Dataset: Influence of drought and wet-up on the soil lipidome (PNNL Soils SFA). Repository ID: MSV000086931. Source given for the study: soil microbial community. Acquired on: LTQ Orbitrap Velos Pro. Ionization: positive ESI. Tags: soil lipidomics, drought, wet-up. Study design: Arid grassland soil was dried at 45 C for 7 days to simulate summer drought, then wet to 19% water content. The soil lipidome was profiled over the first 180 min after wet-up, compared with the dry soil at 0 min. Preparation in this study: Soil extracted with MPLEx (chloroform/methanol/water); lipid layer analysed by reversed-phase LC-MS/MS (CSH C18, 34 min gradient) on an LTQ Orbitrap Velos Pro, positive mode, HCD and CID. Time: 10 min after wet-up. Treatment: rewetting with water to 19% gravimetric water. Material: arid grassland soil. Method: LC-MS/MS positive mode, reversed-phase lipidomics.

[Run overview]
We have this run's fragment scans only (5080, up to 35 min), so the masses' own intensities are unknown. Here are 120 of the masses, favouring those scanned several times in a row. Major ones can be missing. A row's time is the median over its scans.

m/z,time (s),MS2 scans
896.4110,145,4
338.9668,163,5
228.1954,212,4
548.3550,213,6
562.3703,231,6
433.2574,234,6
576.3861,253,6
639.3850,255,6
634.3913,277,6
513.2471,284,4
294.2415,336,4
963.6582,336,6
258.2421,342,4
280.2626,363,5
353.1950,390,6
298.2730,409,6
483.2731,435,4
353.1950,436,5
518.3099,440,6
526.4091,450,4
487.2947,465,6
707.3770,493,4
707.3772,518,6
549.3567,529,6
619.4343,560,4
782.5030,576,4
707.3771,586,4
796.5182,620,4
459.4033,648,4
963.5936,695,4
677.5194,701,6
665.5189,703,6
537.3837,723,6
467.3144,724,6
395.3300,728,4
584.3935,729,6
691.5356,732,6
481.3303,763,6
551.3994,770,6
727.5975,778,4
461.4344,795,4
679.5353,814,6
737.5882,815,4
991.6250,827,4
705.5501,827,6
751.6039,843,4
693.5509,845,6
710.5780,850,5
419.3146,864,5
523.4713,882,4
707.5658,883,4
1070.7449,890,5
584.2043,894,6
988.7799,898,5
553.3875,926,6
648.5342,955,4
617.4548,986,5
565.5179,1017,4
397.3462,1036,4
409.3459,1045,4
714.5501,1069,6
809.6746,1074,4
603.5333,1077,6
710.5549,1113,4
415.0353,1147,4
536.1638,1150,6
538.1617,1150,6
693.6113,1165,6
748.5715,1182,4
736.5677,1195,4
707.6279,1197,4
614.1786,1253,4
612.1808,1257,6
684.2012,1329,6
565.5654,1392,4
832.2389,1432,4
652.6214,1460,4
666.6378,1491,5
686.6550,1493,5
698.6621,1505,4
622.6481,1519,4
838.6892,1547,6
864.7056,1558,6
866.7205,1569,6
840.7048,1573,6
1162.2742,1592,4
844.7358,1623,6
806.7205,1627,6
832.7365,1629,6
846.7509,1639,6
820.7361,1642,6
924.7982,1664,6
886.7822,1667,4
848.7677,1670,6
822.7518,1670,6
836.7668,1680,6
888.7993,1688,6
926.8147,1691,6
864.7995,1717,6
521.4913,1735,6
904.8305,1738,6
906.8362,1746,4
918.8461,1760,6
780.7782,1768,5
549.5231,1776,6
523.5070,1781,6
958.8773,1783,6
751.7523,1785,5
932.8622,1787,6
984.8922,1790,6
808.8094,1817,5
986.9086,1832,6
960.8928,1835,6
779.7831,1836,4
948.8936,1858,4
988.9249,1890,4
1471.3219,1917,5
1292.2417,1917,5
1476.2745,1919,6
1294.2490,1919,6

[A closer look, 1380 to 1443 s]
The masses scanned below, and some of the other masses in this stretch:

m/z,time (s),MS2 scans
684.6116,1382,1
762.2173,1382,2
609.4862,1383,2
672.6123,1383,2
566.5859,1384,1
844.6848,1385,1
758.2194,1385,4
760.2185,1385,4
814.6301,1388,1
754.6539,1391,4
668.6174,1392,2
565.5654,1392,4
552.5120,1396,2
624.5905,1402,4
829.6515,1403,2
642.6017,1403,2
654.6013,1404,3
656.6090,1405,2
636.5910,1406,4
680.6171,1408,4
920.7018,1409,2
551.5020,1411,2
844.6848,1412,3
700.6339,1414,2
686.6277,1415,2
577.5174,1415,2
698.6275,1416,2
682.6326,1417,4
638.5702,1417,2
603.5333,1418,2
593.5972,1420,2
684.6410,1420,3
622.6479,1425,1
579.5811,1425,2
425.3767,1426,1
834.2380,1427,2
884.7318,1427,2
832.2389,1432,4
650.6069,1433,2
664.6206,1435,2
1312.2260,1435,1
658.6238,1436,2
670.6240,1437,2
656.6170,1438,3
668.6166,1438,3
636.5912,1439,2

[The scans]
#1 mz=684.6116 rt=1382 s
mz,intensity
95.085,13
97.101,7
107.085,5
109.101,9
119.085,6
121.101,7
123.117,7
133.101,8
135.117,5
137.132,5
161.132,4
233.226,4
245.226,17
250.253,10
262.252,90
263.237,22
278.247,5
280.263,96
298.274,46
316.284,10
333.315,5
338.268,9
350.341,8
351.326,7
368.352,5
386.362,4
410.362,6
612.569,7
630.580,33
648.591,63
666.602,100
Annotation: Tentatively the lipid Cer 41:1;O5 (C41H81NO6, [M+H]+). Confidence 0.86.
Fragment ions: 666.602 C41H80NO5+ loss of H2O; 648.591 C41H78NO4+ loss of 2 H2O; 630.580 C41H76NO3+ loss of 3 H2O; 612.569 C41H74NO2+; 410.362 C25H48NO3+; 386.362 C23H48NO3+; 368.352 C23H46NO2+; 351.326 C23H43O2+; 350.341 C23H44NO+; 338.268 C20H36NO3+; 333.315 C23H41O+; 316.284 C18H38NO3+; 298.274 C18H36NO2+; 280.263 C18H34NO+; 278.247 C18H32NO+; 263.237 C18H31O+; 262.252 C18H32N+; 250.253 C17H32N+; 245.226 C18H29+; 233.226 C17H29+; 161.132 C12H17+; 137.132 C10H17+; 135.117 C10H15+; 133.101 C10H13+; 123.117 C9H15+; 121.101 C9H13+; 119.085 C9H11+; 109.101 C8H13+; 107.085 C8H11+; 97.101 C7H13+; 95.085 C7H11+

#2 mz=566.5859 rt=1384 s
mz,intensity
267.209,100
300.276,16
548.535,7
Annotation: Ion formula probably C37H76NO2+. This scan alone may not settle the call.

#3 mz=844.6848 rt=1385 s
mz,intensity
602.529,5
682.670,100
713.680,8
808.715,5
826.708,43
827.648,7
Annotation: Likely the lipid HexCer 42:1;O4 (C48H93NO10, [M+H]+). This scan alone may not settle the call. Confidence 0.78.
Fragment ions: 682.670 C43H88NO4+

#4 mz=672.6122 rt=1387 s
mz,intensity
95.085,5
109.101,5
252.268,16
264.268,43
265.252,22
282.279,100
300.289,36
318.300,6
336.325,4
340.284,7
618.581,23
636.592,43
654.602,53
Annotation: Tentatively the lipid Cer 40:0;O5 (C40H81NO6, [M+H]+). Confidence 0.68.
Fragment ions: 654.602 C40H80NO5+ loss of H2O; 636.592 C40H78NO4+ loss of 2 H2O; 618.581 C40H76NO3+ loss of 3 H2O; 340.284 C20H38NO3+; 336.325 C22H42NO+; 318.300 C18H40NO3+; 300.289 C18H38NO2+; 282.279 C18H36NO+; 265.252 C18H33O+; 264.268 C18H34N+; 252.268 C17H34N+; 109.101 C8H13+; 95.085 C7H11+

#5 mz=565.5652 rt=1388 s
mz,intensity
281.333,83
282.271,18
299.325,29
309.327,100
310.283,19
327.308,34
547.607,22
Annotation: Ion formula probably C36H73N2O2+. Much of the strong signal is not assigned to this ion.

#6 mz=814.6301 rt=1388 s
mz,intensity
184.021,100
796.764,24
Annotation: Ion formula probably C46H89NO8P+.

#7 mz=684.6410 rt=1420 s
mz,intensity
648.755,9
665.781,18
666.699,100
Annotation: Likely inorganic or metal-containing ion. Confidence 0.65.

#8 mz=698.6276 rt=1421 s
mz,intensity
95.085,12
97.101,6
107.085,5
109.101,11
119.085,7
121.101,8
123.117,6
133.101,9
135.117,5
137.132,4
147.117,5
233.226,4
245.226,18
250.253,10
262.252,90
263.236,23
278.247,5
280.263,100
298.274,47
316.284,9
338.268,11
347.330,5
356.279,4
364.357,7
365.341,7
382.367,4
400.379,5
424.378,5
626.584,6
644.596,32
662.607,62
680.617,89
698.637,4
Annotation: C42H84NO6+; most likely C42H83NO6 as [M+H]+. No structure assigned. Confidence 0.99. Class: Sphingolipids.
Fragment ions: 680.617 C42H82NO5+ loss of H2O; 662.607 C42H80NO4+ loss of 2 H2O; 644.596 C42H78NO3+ loss of 3 H2O; 626.584 C42H76NO2+; 424.378 C26H50NO3+; 400.379 C24H50NO3+; 382.367 C24H48NO2+; 365.341 C24H45O2+; 364.357 C24H46NO+; 356.279 C20H38NO4+; 347.330 C24H43O+; 338.268 C20H36NO3+; 316.284 C18H38NO3+; 298.274 C18H36NO2+; 280.263 C18H34NO+; 278.247 C18H32NO+; 263.236 C18H31O+; 262.252 C18H32N+; 250.253 C17H32N+; 245.226 C18H29+; 233.226 C17H29+; 147.117 C11H15+; 137.132 C10H17+; 135.117 C10H15+; 133.101 C10H13+; 123.117 C9H15+; 121.101 C9H13+; 119.085 C9H11+; 109.101 C8H13+; 107.085 C8H11+; 97.101 C7H13+; 95.085 C7H11+

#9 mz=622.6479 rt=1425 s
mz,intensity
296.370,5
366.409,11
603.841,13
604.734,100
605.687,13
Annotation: Likely inorganic or metal-containing ion. Confidence 0.80.

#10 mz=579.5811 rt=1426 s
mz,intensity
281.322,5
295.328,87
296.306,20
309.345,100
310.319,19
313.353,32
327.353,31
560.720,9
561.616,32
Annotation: Ion formula C37H75N2O2+; adduct and structure open. This scan alone may not settle the call. Much of the strong signal is not assigned to this ion.

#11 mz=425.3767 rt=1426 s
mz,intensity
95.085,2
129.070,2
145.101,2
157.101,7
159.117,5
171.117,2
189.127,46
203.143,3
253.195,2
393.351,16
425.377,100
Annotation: Ion formula C30H49O+; adduct and structure open. Confidence 0.99. Class: Steroids and steroid derivatives.
Fragment ions: 425.377 precursor; 393.351 C29H45+ loss of CH4O; 253.195 C19H25+; 203.143 C14H19O+; 189.127 C13H17O+; 171.117 C13H15+; 159.117 C12H15+; 157.101 C12H13+; 145.101 C11H13+; 129.070 C10H9+; 95.085 C7H11+

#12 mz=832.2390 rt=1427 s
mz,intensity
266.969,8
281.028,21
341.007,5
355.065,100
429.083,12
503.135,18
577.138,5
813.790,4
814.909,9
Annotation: Likely siloxane background ion. This scan alone may not settle the call. Confidence 0.93.

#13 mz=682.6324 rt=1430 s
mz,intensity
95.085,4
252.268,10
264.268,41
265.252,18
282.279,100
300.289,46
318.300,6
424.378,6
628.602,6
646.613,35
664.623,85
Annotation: Tentatively the lipid Cer 42:1;O4 (C42H83NO5, [M+H]+). Confidence 0.55.
Fragment ions: 664.623 C42H82NO4+ loss of H2O; 646.613 C42H80NO3+ loss of 2 H2O; 628.602 C42H78NO2+ loss of 3 H2O; 424.378 C26H50NO3+; 318.300 C18H40NO3+; 300.289 C18H38NO2+; 282.279 C18H36NO+; 265.252 C18H33O+; 264.268 C18H34N+; 252.268 C17H34N+; 95.085 C7H11+

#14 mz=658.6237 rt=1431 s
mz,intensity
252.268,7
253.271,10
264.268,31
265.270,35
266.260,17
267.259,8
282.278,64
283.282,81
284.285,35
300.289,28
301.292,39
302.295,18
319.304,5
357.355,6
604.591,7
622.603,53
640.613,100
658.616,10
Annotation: Ion formula probably C40H82NO5+. What was isolated is the M+2 isotope of that ion.

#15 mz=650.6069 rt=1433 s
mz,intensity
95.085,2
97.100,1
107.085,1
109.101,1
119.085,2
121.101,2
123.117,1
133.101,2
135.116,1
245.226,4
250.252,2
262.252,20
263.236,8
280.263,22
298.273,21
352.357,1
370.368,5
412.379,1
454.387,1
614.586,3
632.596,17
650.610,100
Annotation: Ion formula C41H80NO4+; adduct and structure open. Confidence 1.00.
Fragment ions: 650.610 precursor; 632.596 C41H78NO3+ loss of H2O; 614.586 C41H76NO2+ loss of 2 H2O; 454.387 C27H52NO4+; 412.379 C25H50NO3+; 370.368 C23H48NO2+; 352.357 C23H46NO+; 298.273 C18H36NO2+; 280.263 C18H34NO+; 263.236 C18H31O+; 262.252 C18H32N+; 250.252 C17H32N+; 245.226 C18H29+; 135.116 C10H15+; 133.101 C10H13+; 123.117 C9H15+; 121.101 C9H13+; 119.085 C9H11+; 109.101 C8H13+; 107.085 C8H11+; 97.100 C7H13+; 95.085 C7H11+

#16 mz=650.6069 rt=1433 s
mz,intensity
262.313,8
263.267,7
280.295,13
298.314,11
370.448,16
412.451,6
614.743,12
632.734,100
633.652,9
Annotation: Ion formula C41H80NO4+; adduct and structure open. This scan alone may not settle the call. Much of the strong signal is not assigned to this ion.

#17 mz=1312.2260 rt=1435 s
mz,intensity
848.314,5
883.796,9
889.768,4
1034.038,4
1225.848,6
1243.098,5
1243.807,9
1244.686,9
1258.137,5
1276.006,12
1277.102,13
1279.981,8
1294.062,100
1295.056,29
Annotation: Ion formula probably C80H163N2O10+. This ion alone may not settle the call. Much of the strong signal is not assigned to this ion.

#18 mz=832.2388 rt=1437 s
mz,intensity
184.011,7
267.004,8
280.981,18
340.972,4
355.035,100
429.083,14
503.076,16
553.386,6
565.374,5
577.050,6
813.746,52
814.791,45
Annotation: Likely siloxane background ion. This scan alone may not settle the call. Confidence 0.93.

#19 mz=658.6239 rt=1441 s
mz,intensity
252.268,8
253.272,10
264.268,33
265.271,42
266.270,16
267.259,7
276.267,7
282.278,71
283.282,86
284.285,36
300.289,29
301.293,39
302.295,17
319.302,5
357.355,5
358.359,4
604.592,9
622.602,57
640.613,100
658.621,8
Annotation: Ion formula probably C40H82NO5+. What was isolated is the M+2 isotope of that ion.

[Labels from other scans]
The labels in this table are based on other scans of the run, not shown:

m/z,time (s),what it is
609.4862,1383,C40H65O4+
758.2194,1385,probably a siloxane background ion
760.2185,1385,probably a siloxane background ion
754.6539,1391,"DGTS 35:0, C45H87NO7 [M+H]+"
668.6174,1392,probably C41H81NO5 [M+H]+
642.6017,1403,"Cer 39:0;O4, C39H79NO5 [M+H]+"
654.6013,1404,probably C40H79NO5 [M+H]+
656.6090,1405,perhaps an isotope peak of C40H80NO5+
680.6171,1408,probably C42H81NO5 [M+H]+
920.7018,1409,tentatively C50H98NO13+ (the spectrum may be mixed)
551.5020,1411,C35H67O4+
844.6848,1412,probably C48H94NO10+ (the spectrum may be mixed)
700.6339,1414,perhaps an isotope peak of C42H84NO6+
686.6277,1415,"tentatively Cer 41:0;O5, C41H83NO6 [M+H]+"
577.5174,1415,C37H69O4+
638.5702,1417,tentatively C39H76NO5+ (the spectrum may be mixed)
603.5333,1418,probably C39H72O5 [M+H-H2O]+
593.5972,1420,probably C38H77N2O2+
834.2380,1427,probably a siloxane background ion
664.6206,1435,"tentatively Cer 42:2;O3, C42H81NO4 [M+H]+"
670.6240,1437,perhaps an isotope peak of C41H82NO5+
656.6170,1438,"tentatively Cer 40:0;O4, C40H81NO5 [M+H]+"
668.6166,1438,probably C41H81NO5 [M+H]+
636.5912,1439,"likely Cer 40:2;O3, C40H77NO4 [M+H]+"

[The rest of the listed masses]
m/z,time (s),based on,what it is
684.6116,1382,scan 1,"tentatively Cer 41:1;O5, C41H81NO6 [M+H]+"
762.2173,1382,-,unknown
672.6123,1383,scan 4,"tentatively Cer 40:0;O5, C40H81NO6 [M+H]+"
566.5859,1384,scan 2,tentatively C37H76NO2+
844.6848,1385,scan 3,"likely HexCer 42:1;O4, C48H93NO10 [M+H]+"
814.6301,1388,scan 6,tentatively C46H89NO8P+
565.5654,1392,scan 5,tentatively C36H73N2O2+ (the spectrum may be mixed)
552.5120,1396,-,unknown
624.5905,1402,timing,probably [M+H-H2O]+ of the molecule that gives 642.6017 (Cer 39:0;O4)
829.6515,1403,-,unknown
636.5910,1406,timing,probably [M+H-H2O]+ of the molecule that gives 654.6013 (C40H79NO5)
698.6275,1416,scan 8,probably C42H83NO6 [M+H]+
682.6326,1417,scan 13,"tentatively Cer 42:1;O4, C42H83NO5 [M+H]+"
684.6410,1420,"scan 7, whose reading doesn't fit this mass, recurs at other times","unknown (perhaps background, or a peak's tail)"
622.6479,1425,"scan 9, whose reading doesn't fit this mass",unknown
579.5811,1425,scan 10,probably C37H75N2O2+ (the spectrum may be mixed)
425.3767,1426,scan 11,C30H49O+
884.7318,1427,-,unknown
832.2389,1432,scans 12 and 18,probably a siloxane background ion
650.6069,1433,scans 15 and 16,C41H80NO4+
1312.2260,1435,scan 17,tentatively C80H163N2O10+ (the spectrum may be mixed)
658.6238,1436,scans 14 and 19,perhaps an isotope peak of C40H82NO5+

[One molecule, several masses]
- At 1403 s, 2 masses probably come from one molecule, Cer 39:0;O4 (C39H79NO5): 642.6017 [M+H]+ and 624.5905 [M+H-H2O]+.
- At 1404 s, 2 masses probably come from one molecule, C40H79NO5: 654.6013 [M+H]+ and 636.5910 [M+H-H2O]+.